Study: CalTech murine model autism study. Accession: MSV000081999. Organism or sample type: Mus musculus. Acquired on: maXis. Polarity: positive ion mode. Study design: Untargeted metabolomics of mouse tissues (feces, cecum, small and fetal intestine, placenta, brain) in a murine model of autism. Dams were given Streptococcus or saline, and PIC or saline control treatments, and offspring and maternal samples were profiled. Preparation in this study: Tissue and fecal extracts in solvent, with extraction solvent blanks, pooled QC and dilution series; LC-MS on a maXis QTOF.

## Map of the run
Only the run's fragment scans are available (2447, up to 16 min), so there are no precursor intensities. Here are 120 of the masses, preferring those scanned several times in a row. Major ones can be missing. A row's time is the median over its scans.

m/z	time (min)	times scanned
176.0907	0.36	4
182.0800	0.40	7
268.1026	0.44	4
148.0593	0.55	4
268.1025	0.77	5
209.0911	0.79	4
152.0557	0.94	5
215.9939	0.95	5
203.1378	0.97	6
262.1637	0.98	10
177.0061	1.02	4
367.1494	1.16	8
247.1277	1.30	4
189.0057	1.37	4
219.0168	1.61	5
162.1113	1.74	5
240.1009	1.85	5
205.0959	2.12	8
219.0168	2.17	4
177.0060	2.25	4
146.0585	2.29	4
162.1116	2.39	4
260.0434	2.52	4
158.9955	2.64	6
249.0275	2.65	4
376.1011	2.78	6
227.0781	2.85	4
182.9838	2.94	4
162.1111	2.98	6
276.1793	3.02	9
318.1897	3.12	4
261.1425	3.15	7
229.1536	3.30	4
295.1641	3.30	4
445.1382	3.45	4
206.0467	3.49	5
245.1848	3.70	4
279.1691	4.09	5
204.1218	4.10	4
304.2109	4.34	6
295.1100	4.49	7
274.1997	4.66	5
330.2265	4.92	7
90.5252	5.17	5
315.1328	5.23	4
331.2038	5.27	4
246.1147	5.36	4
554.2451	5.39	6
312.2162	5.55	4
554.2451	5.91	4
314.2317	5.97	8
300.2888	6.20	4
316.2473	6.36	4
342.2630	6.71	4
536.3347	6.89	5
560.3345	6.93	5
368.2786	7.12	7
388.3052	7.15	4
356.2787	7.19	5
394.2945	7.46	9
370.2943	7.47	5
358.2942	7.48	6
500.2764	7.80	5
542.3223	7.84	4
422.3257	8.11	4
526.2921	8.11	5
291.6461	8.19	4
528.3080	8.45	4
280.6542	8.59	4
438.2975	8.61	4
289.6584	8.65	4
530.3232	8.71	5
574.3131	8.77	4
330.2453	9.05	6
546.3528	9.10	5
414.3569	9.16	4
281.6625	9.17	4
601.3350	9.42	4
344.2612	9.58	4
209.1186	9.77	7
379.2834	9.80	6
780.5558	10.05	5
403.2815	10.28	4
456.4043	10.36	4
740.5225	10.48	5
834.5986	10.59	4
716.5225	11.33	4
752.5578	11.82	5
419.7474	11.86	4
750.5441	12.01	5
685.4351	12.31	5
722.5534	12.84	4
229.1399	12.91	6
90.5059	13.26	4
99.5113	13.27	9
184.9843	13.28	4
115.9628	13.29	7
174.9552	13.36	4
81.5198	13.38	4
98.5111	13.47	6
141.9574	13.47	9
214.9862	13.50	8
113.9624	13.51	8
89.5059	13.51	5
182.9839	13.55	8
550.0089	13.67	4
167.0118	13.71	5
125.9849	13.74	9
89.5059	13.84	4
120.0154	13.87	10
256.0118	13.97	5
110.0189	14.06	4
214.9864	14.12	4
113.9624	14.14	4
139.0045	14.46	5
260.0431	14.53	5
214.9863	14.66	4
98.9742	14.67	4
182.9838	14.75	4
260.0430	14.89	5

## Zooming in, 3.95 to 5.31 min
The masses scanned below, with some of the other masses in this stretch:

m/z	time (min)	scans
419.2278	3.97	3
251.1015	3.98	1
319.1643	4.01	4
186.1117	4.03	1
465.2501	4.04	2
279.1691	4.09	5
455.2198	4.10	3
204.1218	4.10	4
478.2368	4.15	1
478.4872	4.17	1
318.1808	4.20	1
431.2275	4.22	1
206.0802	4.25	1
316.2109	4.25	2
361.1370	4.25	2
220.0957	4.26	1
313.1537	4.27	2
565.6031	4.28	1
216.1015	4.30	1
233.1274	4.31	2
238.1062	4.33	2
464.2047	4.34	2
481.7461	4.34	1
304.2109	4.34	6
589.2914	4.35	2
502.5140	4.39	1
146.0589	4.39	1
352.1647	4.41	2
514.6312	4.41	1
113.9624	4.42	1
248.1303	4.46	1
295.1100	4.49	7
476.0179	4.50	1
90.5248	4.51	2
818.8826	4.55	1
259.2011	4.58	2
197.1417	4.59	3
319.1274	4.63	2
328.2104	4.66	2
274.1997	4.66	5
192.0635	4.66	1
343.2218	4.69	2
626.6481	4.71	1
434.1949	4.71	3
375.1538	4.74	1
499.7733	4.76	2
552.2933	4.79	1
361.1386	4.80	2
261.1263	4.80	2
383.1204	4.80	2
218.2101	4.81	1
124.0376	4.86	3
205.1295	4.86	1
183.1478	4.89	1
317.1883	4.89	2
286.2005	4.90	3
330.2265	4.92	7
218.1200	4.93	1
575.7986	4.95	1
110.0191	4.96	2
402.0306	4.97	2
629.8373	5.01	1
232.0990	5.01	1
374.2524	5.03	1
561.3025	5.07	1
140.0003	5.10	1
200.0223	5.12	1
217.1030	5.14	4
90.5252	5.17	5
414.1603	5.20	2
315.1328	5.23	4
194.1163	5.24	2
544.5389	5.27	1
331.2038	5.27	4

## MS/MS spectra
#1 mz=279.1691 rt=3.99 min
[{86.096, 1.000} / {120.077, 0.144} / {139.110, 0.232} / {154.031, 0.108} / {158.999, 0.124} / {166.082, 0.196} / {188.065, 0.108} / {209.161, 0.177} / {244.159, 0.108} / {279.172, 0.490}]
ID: Fragment formulas: 139.110 C9H15O+, 86.096 C5H12N+. Likely formula C15H22N2O3 ([M+H]+, ion C15H23N2O3+).
Structure candidates for C15H22N2O3 [M+H]+, most likely first: H-Leu-Phe-OH, CC(C)CC(N)C(=O)NC(Cc1ccccc1)C(=O)O: 0.14; H-Ile-Phe, CCC(C)C(N)C(=O)NC(Cc1ccccc1)C(=O)O: 0.03; tolycaine, CCN(CC)CC(=O)Nc1c(C)cccc1C(=O)OC: 0.03; other: 0.80

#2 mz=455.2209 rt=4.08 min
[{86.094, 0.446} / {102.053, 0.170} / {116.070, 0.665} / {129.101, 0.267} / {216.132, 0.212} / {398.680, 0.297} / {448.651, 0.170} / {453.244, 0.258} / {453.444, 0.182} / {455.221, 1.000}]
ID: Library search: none. Formula: undetermined. Small ions: 116.070 C5H10NO2+.

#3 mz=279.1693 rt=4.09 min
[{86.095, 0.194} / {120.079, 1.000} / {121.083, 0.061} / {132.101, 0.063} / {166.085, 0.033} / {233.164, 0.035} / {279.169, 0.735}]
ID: Fragment formulas: 132.101 C6H14NO2+, 120.079 C8H10N+, 86.095 C5H12N+. Tentatively H-Phe-Leu-OH, CC(C)CC(NC(=O)C(N)Cc1ccccc1)C(=O)O or a related isomer (C15H22N2O3, [M+H]+).

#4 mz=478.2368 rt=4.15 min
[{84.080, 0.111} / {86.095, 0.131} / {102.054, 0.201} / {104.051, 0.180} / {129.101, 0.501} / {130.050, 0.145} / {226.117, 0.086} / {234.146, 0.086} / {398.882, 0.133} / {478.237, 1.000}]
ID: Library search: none. Formula: undetermined. Small ions: 130.050 C5H8NO3+, 102.054 C4H8NO2+, 86.095 C5H12N+, 84.080 C5H10N+. Possible markers: 86.095 (leucine or isoleucine immonium), 84.080 (lysine or pipecolate immonium).

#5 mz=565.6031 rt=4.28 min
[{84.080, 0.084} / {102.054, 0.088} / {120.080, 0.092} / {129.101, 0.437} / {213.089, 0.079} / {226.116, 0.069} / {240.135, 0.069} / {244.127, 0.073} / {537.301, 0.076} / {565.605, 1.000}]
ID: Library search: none. Ranked ion formulas (unconfirmed): C37H77N2O+ 0.18. Small ions: 120.080 C8H10N+, 102.054 C4H8NO2+, 84.080 C5H10N+. Possible markers: 120.080 (phenylalanine immonium), 84.080 (lysine or pipecolate immonium).

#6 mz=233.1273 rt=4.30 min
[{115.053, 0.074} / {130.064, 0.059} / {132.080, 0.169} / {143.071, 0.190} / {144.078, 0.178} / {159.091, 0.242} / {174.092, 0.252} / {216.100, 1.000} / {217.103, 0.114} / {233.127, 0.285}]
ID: Fragments: 216.100 C13H14NO2+, 159.091 C10H11N2+, 132.080 C9H10N+, 130.064 C9H8N+. Tryptophan ethyl ester, C13H16N2O2, [M+H]+, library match (level 2). SMILES CCOC(=O)C(N)Cc1c[nH]c2ccccc12

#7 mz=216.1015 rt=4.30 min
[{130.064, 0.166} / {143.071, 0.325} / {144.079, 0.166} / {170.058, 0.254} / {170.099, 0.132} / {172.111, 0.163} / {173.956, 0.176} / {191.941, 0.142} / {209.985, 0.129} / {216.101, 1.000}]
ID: Comes out with scan 6, and together they fit one molecule, C13H16N2O2, as [M+H]+ there and [M+H-NH3]+ here. So this ion is probably C13H14NO2+.

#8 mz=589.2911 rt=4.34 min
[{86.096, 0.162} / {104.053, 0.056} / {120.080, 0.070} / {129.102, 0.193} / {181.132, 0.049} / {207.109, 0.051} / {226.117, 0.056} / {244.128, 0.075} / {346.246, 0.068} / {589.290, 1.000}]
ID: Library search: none. Formula: undetermined. Small ions: 120.080 C8H10N+, 86.096 C5H12N+. Possible markers: 120.080 (phenylalanine immonium), 86.096 (leucine or isoleucine immonium).

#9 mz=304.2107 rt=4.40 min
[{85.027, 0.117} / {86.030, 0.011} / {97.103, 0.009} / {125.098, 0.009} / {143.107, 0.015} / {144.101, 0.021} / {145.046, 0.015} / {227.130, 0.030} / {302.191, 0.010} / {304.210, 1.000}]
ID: Assigned ions: 144.101 C7H14NO2+, 143.107 C8H15O2+, 85.027 C4H5O2+. acylcarnitine; CAR 8:0;O; C15H29NO5; [M+H]+.

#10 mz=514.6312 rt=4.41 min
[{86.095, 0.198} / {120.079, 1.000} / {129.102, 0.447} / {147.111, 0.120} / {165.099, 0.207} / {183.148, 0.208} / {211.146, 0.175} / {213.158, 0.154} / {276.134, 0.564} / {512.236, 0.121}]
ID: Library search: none. Formula: undetermined. Small ions: 147.111 C6H15N2O2+, 86.095 C5H12N+. Possible markers: 86.095 (leucine or isoleucine immonium).

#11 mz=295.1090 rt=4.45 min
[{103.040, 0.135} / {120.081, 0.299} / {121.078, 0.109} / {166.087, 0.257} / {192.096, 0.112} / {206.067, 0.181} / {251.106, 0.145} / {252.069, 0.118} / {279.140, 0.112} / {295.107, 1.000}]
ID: Best ion formula, uncertain: C14H19N2O3S+. This scan alone may not settle the call.

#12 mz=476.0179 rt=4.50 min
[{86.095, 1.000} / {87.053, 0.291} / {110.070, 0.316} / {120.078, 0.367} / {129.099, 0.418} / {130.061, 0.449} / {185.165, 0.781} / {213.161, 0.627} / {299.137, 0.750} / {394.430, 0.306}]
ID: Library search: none. Formula: undetermined. Small ions: 86.095 C5H12N+. Possible markers: 86.095 (leucine or isoleucine immonium).

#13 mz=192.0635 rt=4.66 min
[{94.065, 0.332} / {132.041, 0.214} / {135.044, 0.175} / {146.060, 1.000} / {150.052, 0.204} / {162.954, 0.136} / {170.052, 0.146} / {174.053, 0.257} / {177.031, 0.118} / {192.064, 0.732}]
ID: Likely formula C10H9NO3 ([M+H]+, ion C10H10NO3+). This scan alone may not settle the call.

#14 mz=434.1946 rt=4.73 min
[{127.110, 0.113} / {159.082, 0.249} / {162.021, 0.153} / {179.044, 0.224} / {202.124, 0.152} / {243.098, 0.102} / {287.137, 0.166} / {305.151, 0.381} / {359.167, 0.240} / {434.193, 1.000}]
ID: Likely formula C18H31N3O7S ([M+H]+, ion C18H32N3O7S+).
Structure candidates for C18H31N3O7S [M+H]+, most likely first: CCCCCC(=O)CCSCC(NC(=O)CCC(N)C(=O)O)C(=O)NCC(=O)O (in silico): 0.19; other: 0.81

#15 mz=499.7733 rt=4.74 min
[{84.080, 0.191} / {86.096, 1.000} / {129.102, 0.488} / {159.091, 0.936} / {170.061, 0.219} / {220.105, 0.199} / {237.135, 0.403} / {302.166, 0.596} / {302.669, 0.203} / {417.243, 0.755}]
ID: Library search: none. Formula: undetermined. Small ions: 86.096 C5H12N+, 84.080 C5H10N+. Possible markers: 86.096 (leucine or isoleucine immonium), 84.080 (lysine or pipecolate immonium).

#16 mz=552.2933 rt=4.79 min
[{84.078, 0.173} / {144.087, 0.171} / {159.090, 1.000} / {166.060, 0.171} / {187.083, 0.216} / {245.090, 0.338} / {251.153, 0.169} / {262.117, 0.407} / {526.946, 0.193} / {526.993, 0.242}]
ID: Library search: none. Formula: undetermined. Small ions: 159.090 C10H11N2+. Possible markers: 159.090 (tryptophan immonium).

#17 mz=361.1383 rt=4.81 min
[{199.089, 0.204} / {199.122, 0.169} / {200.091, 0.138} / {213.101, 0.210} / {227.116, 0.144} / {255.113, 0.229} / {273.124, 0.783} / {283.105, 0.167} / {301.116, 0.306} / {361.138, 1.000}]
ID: Likely formula C18H20N2O6 ([M+H]+, ion C18H21N2O6+).
Structure candidates for C18H20N2O6 [M+H]+, most likely first: CC1=C(CCC(=O)O)C(=Cc2[nH]c(C=O)c(C)c2CCC(=O)O)NC1=O (in silico): 0.09; Cc1c(-c2[nH]c(C=O)c(CCC(=O)O)c2C)[nH]c(C=O)c1CCC(=O)O (in silico): 0.03; Cc1c(C=O)[nH]c(-c2[nH]c(C=O)c(C)c2CCC(=O)O)c1CCC(=O)O (in silico): 0.03; other: 0.85

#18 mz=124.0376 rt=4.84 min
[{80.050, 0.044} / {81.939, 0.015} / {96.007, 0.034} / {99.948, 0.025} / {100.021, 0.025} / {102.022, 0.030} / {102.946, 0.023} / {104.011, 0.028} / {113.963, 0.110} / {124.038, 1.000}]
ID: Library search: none. Formula: undetermined. Small ions: 96.007 C4H2NO2+.

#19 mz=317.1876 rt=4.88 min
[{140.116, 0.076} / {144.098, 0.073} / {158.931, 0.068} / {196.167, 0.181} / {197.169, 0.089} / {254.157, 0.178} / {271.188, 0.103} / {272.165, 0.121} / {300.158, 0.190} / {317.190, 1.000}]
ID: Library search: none. Formula: undetermined. Precursor loses CH3NO to 272.165.

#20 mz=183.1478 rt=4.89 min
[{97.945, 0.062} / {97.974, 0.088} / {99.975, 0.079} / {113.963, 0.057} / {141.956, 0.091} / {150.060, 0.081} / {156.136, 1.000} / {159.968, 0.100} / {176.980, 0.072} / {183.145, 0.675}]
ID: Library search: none. Ranked ion formulas (unconfirmed): C10H19N2O+ 0.12. Precursor loses HCN to 156.136.

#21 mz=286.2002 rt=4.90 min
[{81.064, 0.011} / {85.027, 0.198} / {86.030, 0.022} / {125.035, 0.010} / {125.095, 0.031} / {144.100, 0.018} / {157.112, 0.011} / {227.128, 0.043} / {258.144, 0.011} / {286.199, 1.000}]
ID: Lipid: CAR 8:1 (C15H27NO4, [M+H]+).

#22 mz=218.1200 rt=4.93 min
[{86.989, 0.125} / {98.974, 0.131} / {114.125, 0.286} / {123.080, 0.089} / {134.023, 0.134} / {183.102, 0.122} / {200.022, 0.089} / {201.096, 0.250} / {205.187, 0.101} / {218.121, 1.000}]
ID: Best ion formula, uncertain: C10H20NO2S+. This scan alone may not settle the call.

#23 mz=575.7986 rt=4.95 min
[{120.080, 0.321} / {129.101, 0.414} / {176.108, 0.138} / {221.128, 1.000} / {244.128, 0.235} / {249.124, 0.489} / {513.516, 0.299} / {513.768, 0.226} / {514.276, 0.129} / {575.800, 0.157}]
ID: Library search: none. Formula: undetermined. Small ions: 120.080 C8H10N+. Possible markers: 120.080 (phenylalanine immonium).

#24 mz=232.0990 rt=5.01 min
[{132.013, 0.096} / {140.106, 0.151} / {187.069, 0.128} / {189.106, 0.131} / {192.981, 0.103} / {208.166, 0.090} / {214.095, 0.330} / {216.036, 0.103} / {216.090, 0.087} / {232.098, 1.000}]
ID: Best ion formula, uncertain: C10H18NO3S+. This scan alone may not settle the call.

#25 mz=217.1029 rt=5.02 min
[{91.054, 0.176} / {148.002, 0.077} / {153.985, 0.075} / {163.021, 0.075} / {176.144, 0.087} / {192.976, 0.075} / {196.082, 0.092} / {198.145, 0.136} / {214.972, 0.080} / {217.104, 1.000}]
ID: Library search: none. Formula: undetermined. Small ions: 91.054 C7H7+. Possible markers: 91.054 (benzyl or tropylium).

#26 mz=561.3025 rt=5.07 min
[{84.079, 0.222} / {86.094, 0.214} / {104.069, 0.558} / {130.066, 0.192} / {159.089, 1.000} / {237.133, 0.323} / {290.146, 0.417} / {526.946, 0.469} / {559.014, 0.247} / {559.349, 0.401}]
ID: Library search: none. Formula: undetermined. Small ions: 104.069 C4H10NO2+, 84.079 C5H10N+. Possible markers: 84.079 (lysine or pipecolate immonium).

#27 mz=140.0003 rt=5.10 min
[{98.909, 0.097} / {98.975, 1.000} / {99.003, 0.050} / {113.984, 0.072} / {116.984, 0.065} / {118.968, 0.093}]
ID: Best ion formula, uncertain: C2H6NO4S+. This scan alone may not settle the call.

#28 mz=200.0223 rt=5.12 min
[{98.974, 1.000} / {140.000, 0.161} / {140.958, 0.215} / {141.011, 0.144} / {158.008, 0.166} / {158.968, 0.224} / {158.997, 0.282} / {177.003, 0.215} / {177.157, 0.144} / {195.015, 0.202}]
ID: Reads as calcium adduct ion (CaC6H10NO4+). This scan alone may not settle the call.

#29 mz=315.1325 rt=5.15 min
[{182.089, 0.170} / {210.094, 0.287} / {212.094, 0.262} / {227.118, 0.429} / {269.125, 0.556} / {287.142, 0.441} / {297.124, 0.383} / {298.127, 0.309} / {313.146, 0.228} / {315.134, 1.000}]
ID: Likely formula C17H18N2O4 ([M+H]+, ion C17H19N2O4+).

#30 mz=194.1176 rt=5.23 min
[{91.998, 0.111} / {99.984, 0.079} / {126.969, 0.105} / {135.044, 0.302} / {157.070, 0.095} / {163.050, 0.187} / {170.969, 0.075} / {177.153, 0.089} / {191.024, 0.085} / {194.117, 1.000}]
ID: Best ion formula, uncertain: C11H16NO2+.

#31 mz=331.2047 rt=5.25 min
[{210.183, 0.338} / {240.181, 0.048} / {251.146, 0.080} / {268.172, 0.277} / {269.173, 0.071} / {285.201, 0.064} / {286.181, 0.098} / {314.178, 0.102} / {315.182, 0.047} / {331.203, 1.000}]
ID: Fragments: 268.172 C15H26NOS+, 210.183 C13H24NO+. The ion is C16H31N2O3S+.

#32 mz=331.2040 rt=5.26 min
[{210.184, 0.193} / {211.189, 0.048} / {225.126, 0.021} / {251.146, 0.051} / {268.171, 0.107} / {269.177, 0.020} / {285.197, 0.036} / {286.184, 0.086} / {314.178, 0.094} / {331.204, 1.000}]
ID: The ion is C16H31N2O3S+.

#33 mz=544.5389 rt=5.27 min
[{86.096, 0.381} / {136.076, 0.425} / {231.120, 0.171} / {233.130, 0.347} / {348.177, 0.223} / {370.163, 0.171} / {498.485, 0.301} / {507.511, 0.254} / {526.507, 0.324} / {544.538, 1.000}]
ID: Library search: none. Formula: undetermined. Small ions: 136.076 C8H10NO+, 86.096 C5H12N+. Possible markers: 136.076 (tyrosine immonium), 86.096 (leucine or isoleucine immonium).

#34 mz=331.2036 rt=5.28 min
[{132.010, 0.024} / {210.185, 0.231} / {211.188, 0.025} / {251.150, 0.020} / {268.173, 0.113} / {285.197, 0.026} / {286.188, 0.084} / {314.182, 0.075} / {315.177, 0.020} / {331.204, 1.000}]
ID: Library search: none. Formula: undetermined. Precursor loses CH2O2 to 285.197.

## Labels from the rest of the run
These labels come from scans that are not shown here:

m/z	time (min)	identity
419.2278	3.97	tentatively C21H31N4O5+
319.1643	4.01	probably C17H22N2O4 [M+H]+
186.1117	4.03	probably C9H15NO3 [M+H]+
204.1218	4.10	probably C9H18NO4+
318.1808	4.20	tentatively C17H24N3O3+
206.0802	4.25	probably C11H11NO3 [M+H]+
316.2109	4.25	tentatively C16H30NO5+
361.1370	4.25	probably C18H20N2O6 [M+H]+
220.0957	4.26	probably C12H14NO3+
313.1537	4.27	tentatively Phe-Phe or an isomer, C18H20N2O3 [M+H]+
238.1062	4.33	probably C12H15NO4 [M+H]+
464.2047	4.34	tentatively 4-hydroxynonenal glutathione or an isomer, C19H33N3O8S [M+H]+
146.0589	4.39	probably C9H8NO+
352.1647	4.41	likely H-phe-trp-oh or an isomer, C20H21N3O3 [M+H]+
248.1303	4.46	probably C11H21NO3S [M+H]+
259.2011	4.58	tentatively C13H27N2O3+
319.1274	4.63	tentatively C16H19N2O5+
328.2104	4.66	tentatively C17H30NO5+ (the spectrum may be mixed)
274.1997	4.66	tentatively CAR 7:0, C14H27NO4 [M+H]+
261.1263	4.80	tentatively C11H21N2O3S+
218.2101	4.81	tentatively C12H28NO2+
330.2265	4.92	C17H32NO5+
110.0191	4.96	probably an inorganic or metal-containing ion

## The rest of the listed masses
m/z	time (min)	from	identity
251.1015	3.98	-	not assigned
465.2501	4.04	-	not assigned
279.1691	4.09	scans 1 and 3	tentatively H-Phe-Leu-OH or an isomer, C15H22N2O3 [M+H]+
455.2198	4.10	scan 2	not assigned
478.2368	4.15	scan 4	not assigned
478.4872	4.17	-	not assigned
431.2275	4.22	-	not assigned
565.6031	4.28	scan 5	not assigned
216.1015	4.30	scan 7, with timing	probably [M+H-NH3]+ of the molecule that gives 233.1274 (putatively Tryptophan ethyl ester)
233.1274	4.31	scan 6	putatively Tryptophan ethyl ester, C13H16N2O2 [M+H]+
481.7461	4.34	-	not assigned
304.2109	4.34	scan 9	CAR 8:0;O, C15H29NO5 [M+H]+
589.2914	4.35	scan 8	not assigned
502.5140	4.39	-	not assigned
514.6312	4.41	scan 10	not assigned
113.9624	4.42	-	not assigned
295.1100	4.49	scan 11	tentatively C14H19N2O3S+
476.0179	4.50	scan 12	not assigned
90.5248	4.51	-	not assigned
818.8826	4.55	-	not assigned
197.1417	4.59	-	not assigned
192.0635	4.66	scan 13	probably C10H9NO3 [M+H]+
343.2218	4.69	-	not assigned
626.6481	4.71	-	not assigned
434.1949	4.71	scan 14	probably C18H31N3O7S [M+H]+
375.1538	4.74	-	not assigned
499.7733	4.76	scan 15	not assigned
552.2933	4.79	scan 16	not assigned
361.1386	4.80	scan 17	probably C18H20N2O6 [M+H]+
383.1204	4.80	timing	probably [M+Na]+ of the molecule that gives 361.1386 (C18H20N2O6)
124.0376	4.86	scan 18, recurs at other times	not assigned (perhaps background, or a peak's tail)
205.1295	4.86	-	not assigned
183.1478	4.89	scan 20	not assigned
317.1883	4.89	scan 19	not assigned
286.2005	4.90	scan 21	CAR 8:1, C15H27NO4 [M+H]+
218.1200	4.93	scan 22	tentatively C10H20NO2S+
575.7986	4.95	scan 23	not assigned
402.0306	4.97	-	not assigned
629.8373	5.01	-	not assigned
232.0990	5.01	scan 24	tentatively C10H18NO3S+
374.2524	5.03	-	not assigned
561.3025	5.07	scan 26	not assigned
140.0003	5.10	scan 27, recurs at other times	tentatively C2H6NO4S+ (perhaps background, or a peak's tail)
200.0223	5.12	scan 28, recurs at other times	probably a calcium adduct ion (perhaps background, or a peak's tail)
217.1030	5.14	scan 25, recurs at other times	not assigned (perhaps background, or a peak's tail)
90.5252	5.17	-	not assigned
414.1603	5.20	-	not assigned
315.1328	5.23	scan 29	probably C17H18N2O4 [M+H]+
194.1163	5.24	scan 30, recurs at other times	tentatively C11H16NO2+ (perhaps background, or a peak's tail)
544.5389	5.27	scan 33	not assigned
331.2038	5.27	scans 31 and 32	C16H31N2O3S+

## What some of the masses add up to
- At 4.31 min, 2 masses probably come from one molecule, putatively Tryptophan ethyl ester (C13H16N2O2): 233.1274 [M+H]+ and 216.1015 [M+H-NH3]+.
- At 4.80 min, 2 masses probably come from one molecule, C18H20N2O6: 361.1386 [M+H]+ and 383.1204 [M+Na]+.